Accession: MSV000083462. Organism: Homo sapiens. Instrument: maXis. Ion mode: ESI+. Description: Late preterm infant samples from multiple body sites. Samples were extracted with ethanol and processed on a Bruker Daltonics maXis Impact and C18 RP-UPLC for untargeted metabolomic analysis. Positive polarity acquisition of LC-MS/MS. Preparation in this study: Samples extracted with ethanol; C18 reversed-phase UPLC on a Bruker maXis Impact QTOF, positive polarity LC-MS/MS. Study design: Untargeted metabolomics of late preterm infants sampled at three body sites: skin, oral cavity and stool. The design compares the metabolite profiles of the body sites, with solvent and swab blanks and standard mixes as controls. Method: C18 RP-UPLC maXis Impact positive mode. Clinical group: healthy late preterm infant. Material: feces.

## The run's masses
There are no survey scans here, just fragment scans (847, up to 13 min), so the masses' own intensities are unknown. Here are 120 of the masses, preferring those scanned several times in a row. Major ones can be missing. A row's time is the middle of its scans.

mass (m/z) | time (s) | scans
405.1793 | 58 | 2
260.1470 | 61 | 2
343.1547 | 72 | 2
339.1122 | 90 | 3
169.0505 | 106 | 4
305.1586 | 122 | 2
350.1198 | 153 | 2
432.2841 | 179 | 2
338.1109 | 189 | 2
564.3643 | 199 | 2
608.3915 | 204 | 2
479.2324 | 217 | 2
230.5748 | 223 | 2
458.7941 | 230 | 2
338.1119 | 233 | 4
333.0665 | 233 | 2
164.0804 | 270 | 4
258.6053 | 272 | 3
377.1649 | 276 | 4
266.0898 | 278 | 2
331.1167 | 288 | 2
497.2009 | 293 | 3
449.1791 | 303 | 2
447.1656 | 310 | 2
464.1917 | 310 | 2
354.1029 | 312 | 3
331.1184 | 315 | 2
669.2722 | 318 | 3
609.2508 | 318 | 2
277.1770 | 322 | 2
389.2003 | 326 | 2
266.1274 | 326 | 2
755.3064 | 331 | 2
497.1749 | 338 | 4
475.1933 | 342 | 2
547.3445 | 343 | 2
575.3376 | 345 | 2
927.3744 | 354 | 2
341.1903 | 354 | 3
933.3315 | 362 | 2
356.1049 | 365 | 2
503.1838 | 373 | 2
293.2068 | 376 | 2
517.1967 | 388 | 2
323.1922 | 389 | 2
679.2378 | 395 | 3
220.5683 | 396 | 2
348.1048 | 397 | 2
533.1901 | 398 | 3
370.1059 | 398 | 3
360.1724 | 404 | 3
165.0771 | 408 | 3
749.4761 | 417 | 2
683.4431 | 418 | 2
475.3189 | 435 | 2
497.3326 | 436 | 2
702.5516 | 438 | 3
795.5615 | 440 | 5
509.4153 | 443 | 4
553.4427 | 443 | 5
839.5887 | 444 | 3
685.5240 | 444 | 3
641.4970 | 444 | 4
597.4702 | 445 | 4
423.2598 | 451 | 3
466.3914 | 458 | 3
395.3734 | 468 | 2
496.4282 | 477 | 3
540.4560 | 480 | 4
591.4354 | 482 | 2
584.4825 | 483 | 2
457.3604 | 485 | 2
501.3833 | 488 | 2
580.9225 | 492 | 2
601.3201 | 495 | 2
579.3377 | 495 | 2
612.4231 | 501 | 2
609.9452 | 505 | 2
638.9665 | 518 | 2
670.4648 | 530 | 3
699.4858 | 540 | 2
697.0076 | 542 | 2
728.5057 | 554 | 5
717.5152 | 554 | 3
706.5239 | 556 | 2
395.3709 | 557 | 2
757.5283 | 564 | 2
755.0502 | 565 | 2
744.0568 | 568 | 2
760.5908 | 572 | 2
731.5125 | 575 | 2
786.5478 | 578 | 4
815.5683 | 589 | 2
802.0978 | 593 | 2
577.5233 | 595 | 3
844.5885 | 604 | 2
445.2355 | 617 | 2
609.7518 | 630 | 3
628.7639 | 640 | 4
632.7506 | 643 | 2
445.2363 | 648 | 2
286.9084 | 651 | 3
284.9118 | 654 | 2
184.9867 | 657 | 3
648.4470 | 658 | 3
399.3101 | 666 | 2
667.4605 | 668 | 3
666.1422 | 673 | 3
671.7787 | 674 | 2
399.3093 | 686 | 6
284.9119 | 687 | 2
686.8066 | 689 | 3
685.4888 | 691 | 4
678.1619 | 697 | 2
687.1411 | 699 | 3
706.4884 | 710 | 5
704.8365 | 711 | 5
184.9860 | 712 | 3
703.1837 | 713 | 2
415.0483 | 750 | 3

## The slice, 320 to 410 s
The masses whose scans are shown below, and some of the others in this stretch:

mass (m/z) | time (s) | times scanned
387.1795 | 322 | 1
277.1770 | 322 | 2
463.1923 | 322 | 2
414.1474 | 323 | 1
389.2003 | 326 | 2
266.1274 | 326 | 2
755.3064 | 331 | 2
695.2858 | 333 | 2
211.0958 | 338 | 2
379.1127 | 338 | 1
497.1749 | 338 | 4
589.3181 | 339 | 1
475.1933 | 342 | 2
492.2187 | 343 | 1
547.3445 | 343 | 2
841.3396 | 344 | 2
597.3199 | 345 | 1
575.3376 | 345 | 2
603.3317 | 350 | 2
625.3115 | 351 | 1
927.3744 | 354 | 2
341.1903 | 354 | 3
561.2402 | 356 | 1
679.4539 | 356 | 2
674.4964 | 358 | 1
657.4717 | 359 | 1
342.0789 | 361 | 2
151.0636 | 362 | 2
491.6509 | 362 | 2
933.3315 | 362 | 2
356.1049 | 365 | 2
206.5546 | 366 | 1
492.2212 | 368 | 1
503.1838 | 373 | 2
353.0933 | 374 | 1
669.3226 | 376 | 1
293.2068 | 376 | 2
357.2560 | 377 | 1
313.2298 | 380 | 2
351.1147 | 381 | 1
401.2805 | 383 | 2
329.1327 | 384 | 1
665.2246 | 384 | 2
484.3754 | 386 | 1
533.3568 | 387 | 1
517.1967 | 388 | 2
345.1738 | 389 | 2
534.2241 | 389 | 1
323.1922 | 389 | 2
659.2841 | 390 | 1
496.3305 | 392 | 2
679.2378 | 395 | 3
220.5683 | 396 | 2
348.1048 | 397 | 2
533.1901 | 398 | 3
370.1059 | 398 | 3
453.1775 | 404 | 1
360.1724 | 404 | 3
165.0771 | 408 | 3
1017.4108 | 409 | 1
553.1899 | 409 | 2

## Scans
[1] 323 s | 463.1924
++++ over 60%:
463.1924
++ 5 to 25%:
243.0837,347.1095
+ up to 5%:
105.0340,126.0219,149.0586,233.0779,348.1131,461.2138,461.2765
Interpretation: C22H32NaO9+; most likely C22H32O9 as [M+Na]+. No structure assigned. (p = 0.72).
Peaks:
  463.1924 = C22H32NaO9+ (precursor)
  347.1095 = C16H20NaO7+ loss of C6H12O2
  233.0779 = C11H14NaO4+
  105.0340 = C7H5O+

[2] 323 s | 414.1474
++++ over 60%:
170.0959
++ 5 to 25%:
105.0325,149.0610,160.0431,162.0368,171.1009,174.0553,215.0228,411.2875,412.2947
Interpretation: Ranked ion formulas (unconfirmed): C21H24N3O4S+ 0.42. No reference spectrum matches.

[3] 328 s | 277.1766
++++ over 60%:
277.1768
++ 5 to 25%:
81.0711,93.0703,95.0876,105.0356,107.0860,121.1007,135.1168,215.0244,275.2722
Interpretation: Tentative composition C17H25O3+. A better scan would help confirm this. (p = 0.69).
Peaks:
  135.1168 = C10H15+ loss of C7H10O3
  121.1007 = C9H13+ loss of C8H12O3
  107.0860 = C8H11+ loss of C9H14O3
  95.0876 = C7H11+ loss of C10H14O3
  93.0703 = C7H9+ loss of C10H16O3
  81.0711 = C6H9+ loss of C11H16O3

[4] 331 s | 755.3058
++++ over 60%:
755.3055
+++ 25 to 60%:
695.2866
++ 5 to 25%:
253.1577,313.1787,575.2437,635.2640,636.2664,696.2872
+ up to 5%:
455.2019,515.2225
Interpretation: Mass differences fit C2H4O2 to 695.2866, C6H12O6 to 575.2437. Formula: undetermined. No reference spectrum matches. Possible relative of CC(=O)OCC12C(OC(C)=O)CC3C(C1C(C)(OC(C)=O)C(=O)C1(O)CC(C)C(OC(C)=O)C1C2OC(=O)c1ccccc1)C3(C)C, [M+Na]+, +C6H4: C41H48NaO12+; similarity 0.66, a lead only.

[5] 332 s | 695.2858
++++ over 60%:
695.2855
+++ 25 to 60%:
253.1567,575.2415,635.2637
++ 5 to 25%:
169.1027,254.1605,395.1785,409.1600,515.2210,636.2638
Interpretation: Tentative composition C32H48NaO15+. (p = 0.58).
Peaks:
  695.2855 = C32H48NaO15+ (precursor)
  635.2637 = C30H44NaO13+ loss of C2H4O2
  575.2415 = C28H40NaO11+ loss of C4H8O4
  515.2210 = C26H36NaO9+ loss of C6H12O6
  169.1027 = C13H13+

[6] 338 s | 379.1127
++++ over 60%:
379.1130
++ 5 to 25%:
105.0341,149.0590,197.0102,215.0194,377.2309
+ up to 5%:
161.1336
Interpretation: Tentative composition C20H20NaO6+. A better scan would help confirm this. (p = 0.70).
Peaks:
  379.1130 = C20H20NaO6+ (precursor)
  197.0102 = C8H5O6+ loss of C12H15Na
  161.1336 = C12H17+
  105.0341 = C7H5O+

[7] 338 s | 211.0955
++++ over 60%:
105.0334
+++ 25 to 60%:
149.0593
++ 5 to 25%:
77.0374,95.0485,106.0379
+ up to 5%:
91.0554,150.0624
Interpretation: [M+H]+ of C11H14O4, probably 2-(2-Hydroxyethoxy)ethyl benzoate, O=C(OCCOCCO)c1ccccc1. (p = 0.75). Likely class: Benzene and substituted derivatives.
Peaks:
  149.0593 = C9H9O2+ (piece *CCOC(=O)c1ccccc1)
  105.0334 = C7H5O+ benzoyl
  95.0485 = C6H7O+ loss of C5H8O3
  77.0374 = C6H5+ phenyl
Possible structures for C11H14O4 [M+H]+ (probability):
  2-(2-Hydroxyethoxy)ethyl benzoate, O=C(OCCOCCO)c1ccccc1 0.75
  not listed 0.25

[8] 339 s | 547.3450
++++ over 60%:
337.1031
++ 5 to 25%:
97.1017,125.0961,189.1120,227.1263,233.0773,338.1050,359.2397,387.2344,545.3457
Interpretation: Tentative composition C28H51O10+. A better scan would help confirm this. Some main peaks are unassigned, so the spectrum may be mixed.

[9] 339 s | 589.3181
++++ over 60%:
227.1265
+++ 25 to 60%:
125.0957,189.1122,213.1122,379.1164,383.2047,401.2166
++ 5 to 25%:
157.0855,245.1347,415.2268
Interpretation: Tentative composition C29H49O12+.
Peaks:
  401.2166 = C20H33O8+ loss of C9H16O4
  383.2047 = C20H31O7+
  245.1347 = C19H17+
  227.1265 = C12H19O4+
  213.1122 = C11H17O4+
  189.1122 = C9H17O4+
  157.0855 = C8H13O3+
  125.0957 = C8H13O+

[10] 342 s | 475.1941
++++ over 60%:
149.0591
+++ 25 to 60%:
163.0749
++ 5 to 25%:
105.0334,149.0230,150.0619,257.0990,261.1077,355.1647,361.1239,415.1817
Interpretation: C25H31O9+; most likely C25H30O9 as [M+H]+. No structure assigned. Another ion of the same compound would help confirm this. (p = 0.83).
Peaks:
  257.0990 = C19H13O+
  163.0749 = C10H11O2+
  149.0591 = C9H9O2+
  149.0230 = C8H5O3+
  105.0334 = C7H5O+

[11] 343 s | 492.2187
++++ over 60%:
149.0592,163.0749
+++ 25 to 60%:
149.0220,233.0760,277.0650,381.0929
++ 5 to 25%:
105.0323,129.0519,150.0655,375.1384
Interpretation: Comes out with scan 10, and the two masses fit one molecule, C25H30O9, as [M+H]+ there and [M+NH4]+ here. The ion is then C25H34NO9+.
Peaks:
  163.0749 = C10H11O2+
  149.0592 = C9H9O2+
  149.0220 = C8H5O3+
  105.0323 = C7H5O+

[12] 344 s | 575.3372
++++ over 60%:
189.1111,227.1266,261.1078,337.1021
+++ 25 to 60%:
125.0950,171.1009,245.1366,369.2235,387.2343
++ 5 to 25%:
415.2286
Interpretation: Tentative composition C29H51O11+. (p = 0.72).
Peaks:
  415.2286 = C21H35O8+ loss of C8H16O3
  387.2343 = C20H35O7+ loss of C9H16O4
  369.2235 = C20H33O6+
  245.1366 = C12H21O5+
  227.1266 = C12H19O4+
  189.1111 = C9H17O4+
  171.1009 = C9H15O3+
  125.0950 = C8H13O+

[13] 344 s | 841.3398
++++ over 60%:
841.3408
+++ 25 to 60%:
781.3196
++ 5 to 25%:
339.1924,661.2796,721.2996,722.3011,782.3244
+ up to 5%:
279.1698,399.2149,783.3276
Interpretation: Mass differences fit C2H4O2 to 781.3196, C6H12O6 to 661.2796. Formula: undetermined. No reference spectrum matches.

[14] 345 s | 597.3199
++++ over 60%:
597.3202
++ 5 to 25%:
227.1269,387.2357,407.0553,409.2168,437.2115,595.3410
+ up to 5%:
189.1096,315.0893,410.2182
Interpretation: Tentative composition C29H50NaO11+.
Peaks:
  597.3202 = C29H50NaO11+ (precursor)
  437.2115 = C21H34NaO8+ loss of C8H16O3
  409.2168 = C20H34NaO7+ loss of C9H16O4

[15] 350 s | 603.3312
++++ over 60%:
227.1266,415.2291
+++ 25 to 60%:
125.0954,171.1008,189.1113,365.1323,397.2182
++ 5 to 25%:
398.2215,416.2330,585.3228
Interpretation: Tentative composition C30H51O12+. Another ion of the same compound would help confirm this. (p = 0.85).
Peaks:
  585.3228 = C30H49O11+ loss of H2O
  415.2291 = C21H35O8+ loss of C9H16O4
  397.2182 = C21H33O7+
  227.1266 = C12H19O4+
  189.1113 = C9H17O4+
  171.1008 = C9H15O3+
  125.0954 = C8H13O+

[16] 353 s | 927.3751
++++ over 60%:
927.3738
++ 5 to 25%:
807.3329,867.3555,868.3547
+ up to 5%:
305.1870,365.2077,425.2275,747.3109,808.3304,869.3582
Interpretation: Mass differences fit C2H4O2 to 867.3555, C6H12O6 to 747.3109. Formula: undetermined. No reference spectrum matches.

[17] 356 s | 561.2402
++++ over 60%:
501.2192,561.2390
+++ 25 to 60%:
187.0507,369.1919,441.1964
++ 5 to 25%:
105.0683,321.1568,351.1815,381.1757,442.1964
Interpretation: Mass differences fit C2H4O2 to 501.2192, C6H12O6 to 381.1757. Formula: undetermined. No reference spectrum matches.

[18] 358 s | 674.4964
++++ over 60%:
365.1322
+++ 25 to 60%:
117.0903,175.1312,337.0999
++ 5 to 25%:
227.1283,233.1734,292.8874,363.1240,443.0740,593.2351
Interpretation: Tentative composition C33H72NO12+.

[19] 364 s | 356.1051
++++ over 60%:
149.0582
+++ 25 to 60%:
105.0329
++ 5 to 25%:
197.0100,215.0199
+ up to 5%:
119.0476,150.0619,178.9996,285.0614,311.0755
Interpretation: Ranked ion formulas (unconfirmed): C15H19FN3O4S+ 0.46; C14H18N3O8+ 0.10. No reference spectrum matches.

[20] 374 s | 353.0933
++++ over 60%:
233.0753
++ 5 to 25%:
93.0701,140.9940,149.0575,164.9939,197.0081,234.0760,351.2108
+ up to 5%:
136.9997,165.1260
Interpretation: Ranked ion formulas (unconfirmed): C14H17N4O5S+ 0.16. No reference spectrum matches.

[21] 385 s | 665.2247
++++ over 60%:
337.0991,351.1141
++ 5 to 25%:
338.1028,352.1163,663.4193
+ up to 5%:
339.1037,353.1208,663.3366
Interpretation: Ranked ion formulas (unconfirmed): C35H37O13+ 0.17. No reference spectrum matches.

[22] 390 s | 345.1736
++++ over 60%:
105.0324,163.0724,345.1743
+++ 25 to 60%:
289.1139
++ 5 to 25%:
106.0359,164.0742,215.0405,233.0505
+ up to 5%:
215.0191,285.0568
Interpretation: Mass differences fit C4H8 to 289.1139. Ranked ion formulas (unconfirmed): C18H25N4OS+ 0.09. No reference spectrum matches.

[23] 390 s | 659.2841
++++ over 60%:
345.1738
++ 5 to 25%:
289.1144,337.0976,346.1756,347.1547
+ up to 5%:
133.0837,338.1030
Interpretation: Formula: undetermined. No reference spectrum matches.

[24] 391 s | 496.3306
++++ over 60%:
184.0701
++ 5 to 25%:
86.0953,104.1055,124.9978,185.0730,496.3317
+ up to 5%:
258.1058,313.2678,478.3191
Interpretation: Small ions: 104.1055 C5H14NO+, 86.0953 C5H12N+. Formula: undetermined. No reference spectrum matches.

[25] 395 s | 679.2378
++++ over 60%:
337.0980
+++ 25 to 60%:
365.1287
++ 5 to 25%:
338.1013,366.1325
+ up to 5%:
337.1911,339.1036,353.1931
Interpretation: Ranked ion formulas (unconfirmed): C34H40NaO13+ 0.09. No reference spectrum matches.

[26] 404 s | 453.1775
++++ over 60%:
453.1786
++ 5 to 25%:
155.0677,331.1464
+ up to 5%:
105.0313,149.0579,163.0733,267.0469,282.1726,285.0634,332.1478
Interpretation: Ranked ion formulas (unconfirmed): C23H25N4O6+ 0.57. Top candidate: [M+H]+ of C23H24N4O6. If C23H25N4O6+: assigned ions: 331.1464 C21H19N2O2+, 285.0634 C13H9N4O4+, 163.0733 C5H11N2O4+, 155.0677 C3H11N2O5+, 105.0313 C2H5N2O3+. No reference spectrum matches.

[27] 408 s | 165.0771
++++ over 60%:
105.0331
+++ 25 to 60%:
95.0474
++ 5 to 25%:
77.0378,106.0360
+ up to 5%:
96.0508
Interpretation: Ranked ion formulas (unconfirmed): C7H9N4O+ 0.83. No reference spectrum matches.

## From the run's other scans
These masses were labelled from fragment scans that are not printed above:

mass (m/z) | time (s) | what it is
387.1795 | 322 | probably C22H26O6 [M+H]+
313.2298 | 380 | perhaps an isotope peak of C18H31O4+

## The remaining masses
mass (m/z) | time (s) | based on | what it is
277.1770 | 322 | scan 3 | tentatively C17H25O3+
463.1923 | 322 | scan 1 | probably C22H32O9 [M+Na]+
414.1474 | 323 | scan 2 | unlabelled
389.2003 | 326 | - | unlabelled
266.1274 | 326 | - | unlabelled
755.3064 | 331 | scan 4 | unlabelled
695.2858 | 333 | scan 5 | tentatively C32H48NaO15+
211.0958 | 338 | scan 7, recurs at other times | likely 2-(2-Hydroxyethoxy)ethyl benzoate, C11H14O4 [M+H]+, usually a lab contaminant (perhaps background, or a peak's tail)
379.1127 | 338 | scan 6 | tentatively C20H20NaO6+
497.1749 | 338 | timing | probably [M+Na]+ of the molecule that gives 475.1933 (C25H30O9)
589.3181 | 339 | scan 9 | tentatively C29H49O12+
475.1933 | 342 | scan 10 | probably C25H30O9 [M+H]+
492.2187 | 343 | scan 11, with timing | probably [M+NH4]+ of the molecule that gives 475.1933 (C25H30O9)
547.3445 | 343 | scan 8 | tentatively C28H51O10+ (the spectrum may be mixed)
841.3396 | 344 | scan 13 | unlabelled
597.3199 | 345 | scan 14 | tentatively C29H50NaO11+
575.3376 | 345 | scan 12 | tentatively C29H51O11+
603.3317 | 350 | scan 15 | tentatively C30H51O12+
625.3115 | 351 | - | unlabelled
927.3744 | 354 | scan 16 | unlabelled
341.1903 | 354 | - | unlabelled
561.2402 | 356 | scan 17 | unlabelled
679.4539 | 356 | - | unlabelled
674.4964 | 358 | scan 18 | tentatively C33H72NO12+
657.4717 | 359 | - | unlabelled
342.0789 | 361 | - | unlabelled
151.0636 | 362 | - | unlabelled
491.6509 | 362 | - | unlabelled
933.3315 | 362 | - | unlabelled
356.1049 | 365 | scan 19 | unlabelled
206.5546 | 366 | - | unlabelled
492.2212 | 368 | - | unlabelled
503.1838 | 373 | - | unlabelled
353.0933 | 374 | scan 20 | unlabelled
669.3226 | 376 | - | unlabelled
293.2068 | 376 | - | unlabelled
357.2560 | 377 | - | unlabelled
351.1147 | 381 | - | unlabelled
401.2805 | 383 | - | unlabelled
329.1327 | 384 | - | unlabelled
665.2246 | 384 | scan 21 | unlabelled
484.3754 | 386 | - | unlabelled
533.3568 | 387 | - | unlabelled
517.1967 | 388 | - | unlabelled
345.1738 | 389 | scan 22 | unlabelled
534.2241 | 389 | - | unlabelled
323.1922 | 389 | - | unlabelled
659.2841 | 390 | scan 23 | unlabelled
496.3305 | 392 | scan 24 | unlabelled
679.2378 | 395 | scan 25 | unlabelled
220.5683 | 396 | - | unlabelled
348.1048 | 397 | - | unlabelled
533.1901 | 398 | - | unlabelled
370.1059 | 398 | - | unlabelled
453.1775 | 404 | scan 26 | unlabelled
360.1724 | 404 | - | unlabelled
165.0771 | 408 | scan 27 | unlabelled
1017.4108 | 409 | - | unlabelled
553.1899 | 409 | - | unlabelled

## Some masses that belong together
- At 342 s, 3 masses probably come from one molecule, C25H30O9: 475.1933 [M+H]+, 497.1749 [M+Na]+ and 492.2187 [M+NH4]+.